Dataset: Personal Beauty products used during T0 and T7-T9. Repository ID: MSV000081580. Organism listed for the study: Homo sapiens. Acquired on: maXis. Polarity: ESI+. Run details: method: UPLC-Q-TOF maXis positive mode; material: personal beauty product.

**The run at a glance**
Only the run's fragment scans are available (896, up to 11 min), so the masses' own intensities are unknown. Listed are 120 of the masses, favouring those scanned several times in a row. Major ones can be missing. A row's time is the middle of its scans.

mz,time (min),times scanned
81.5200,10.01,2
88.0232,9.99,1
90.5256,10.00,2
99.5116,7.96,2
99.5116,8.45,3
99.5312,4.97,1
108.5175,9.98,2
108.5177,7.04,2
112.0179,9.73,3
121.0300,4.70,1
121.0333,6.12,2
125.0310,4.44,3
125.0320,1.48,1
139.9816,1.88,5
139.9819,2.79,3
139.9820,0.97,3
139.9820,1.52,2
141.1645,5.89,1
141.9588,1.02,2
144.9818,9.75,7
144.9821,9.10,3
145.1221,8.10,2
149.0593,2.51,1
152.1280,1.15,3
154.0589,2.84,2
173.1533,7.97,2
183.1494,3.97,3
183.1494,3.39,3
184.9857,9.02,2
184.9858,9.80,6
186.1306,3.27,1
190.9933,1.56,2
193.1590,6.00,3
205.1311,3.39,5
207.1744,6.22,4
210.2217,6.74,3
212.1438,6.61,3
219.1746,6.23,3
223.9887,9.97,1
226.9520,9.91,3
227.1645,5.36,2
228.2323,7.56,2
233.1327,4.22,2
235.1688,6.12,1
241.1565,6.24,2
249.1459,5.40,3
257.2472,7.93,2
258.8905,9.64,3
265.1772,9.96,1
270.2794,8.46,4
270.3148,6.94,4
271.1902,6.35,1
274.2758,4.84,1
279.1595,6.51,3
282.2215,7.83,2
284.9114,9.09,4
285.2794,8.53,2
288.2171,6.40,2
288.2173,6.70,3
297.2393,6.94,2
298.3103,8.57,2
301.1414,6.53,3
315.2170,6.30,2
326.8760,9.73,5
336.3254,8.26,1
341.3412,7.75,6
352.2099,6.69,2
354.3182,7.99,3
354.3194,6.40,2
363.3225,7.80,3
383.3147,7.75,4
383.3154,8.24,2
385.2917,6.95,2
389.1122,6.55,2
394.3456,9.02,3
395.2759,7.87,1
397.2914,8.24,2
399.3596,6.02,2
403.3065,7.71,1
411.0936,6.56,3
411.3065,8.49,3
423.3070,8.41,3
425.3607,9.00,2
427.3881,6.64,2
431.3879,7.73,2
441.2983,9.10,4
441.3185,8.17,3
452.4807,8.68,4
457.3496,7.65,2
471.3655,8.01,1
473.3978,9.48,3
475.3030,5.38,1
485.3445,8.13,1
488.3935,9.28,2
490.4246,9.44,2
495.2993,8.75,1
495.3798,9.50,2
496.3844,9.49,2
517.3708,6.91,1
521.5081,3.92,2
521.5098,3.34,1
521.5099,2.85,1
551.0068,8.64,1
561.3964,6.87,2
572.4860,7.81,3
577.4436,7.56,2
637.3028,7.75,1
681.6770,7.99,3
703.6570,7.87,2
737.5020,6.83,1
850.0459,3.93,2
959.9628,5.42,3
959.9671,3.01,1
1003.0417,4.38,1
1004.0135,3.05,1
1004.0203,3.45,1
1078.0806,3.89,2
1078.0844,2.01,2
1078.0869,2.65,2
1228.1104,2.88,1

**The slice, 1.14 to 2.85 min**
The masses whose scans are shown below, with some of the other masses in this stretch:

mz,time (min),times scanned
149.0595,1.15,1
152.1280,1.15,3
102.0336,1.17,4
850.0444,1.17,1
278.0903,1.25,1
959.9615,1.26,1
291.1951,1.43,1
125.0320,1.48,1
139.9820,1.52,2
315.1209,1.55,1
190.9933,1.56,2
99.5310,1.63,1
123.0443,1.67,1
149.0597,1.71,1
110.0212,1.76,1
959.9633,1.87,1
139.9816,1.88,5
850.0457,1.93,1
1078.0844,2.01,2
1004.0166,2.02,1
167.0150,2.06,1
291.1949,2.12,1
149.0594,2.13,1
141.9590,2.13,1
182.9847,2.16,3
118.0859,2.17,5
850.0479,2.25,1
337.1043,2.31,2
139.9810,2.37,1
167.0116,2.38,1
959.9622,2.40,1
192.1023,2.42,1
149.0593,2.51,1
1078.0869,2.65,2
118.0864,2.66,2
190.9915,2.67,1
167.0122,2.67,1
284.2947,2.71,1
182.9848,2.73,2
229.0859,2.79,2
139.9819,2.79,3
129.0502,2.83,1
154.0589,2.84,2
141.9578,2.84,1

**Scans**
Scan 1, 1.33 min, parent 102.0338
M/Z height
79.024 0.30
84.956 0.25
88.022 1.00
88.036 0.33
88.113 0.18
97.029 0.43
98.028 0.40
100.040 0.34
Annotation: Formula: undetermined. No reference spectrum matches.

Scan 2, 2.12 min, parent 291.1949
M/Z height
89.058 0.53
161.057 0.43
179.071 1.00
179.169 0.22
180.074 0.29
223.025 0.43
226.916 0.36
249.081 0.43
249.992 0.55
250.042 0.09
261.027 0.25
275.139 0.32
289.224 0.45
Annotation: C18H27O3+; most likely C18H26O3 as [M+H]+. No structure assigned. Much of the strong signal is not assigned to this ion.

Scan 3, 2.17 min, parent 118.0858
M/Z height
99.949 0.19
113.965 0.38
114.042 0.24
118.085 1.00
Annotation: Ion formula C5H12NO2+; adduct and structure open. This scan alone may not settle the call.

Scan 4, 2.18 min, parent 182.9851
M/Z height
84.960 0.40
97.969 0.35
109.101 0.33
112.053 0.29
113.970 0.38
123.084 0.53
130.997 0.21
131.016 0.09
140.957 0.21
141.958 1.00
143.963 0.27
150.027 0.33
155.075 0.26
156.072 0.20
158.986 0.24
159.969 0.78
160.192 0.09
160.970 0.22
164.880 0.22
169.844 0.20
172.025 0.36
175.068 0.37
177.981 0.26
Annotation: Likely inorganic or metal-containing ion. This scan alone may not settle the call.

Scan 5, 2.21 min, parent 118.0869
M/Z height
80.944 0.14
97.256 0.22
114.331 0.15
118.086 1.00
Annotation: Ion formula C5H12NO2+; adduct and structure open. This scan alone may not settle the call.

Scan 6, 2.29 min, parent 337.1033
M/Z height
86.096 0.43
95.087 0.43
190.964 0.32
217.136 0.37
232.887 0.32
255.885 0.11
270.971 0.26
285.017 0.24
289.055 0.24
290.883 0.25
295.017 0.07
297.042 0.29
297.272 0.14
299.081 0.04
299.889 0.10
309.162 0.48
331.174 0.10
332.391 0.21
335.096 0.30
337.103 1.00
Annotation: Formula: undetermined. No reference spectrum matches.

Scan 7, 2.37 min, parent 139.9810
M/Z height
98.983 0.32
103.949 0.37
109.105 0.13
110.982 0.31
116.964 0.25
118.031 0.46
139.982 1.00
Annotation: Likely inorganic or metal-containing ion. This scan alone may not settle the call.

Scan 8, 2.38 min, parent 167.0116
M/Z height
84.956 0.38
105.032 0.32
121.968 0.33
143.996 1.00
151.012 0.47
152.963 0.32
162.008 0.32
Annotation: Likely inorganic or metal-containing ion. This scan alone may not settle the call.

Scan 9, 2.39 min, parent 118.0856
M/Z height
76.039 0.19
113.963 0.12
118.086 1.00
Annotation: Tentative composition C5H12NO2+. This scan alone may not settle the call.
Peaks:
- 76.039: C2H6NO2+
- 118.086: C5H12NO2+ precursor

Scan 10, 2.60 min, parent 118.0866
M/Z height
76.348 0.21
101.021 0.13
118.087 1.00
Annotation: Tentative composition C5H12NO2+. This scan alone may not settle the call.

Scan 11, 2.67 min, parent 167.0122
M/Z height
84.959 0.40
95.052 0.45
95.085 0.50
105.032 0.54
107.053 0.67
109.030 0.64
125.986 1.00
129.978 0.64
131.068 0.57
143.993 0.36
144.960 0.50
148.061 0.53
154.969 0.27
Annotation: Likely inorganic or metal-containing ion. This scan alone may not settle the call.

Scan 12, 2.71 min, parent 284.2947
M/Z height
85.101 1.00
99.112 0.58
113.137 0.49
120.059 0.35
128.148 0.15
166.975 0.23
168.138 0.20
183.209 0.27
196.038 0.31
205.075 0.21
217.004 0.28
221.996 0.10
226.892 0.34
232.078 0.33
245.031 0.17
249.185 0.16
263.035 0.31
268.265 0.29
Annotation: Ion formula C18H38NO+; adduct and structure open. Much of the strong signal is not assigned to this ion.

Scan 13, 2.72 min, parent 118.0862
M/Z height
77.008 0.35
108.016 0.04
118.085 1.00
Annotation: Tentative composition C5H12NO2+. This scan alone may not settle the call.

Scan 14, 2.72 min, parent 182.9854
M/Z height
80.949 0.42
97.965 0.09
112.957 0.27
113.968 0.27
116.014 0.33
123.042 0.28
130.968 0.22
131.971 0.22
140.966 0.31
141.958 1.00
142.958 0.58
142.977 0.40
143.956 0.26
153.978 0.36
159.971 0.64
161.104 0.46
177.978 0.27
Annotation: Likely inorganic or metal-containing ion. This scan alone may not settle the call.

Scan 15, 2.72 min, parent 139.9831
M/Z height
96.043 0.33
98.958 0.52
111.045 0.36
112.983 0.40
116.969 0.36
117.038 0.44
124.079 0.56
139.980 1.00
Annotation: Likely inorganic or metal-containing ion. This scan alone may not settle the call.

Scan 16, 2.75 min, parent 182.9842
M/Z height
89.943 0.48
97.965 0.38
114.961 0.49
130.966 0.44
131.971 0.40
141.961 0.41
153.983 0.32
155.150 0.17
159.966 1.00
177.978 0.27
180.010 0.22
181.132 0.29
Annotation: Likely inorganic or metal-containing ion. This scan alone may not settle the call.

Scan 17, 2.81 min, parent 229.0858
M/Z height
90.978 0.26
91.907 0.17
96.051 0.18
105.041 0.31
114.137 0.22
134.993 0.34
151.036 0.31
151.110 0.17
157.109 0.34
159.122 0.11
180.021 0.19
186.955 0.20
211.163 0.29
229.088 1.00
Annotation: Tentative composition C14H13O3+. This scan alone may not settle the call. Much of the strong signal is not assigned to this ion.

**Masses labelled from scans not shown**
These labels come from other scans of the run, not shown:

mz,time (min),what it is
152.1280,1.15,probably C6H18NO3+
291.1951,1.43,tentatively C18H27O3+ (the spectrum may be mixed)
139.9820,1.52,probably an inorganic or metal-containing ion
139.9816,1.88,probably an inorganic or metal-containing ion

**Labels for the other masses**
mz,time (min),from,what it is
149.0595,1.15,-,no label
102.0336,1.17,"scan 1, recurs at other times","no label (perhaps background, or a peak's tail)"
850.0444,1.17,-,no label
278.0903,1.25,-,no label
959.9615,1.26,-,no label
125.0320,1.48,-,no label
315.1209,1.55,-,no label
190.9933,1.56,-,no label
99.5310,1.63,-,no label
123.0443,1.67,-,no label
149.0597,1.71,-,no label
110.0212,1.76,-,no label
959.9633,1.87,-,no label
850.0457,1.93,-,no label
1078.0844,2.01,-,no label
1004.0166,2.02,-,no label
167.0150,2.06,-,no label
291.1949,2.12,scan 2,probably C18H26O3 [M+H]+ (the spectrum may be mixed)
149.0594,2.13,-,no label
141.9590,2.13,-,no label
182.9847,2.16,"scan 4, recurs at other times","probably an inorganic or metal-containing ion (perhaps background, or a peak's tail)"
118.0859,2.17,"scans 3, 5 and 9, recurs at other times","probably C5H12NO2+ (perhaps background, or a peak's tail)"
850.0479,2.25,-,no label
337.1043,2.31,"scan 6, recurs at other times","no label (perhaps background, or a peak's tail)"
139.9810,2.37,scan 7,probably an inorganic or metal-containing ion
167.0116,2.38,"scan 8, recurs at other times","probably an inorganic or metal-containing ion (perhaps background, or a peak's tail)"
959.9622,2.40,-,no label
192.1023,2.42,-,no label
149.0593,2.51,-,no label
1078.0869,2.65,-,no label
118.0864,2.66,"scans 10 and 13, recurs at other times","tentatively C5H12NO2+ (perhaps background, or a peak's tail)"
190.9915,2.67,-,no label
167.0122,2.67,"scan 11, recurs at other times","probably an inorganic or metal-containing ion (perhaps background, or a peak's tail)"
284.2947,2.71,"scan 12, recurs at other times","probably C18H38NO+ (the spectrum may be mixed) (perhaps background, or a peak's tail)"
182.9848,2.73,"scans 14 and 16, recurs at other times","probably an inorganic or metal-containing ion (perhaps background, or a peak's tail)"
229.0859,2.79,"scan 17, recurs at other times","tentatively C14H13O3+ (the spectrum may be mixed) (perhaps background, or a peak's tail)"
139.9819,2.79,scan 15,probably an inorganic or metal-containing ion
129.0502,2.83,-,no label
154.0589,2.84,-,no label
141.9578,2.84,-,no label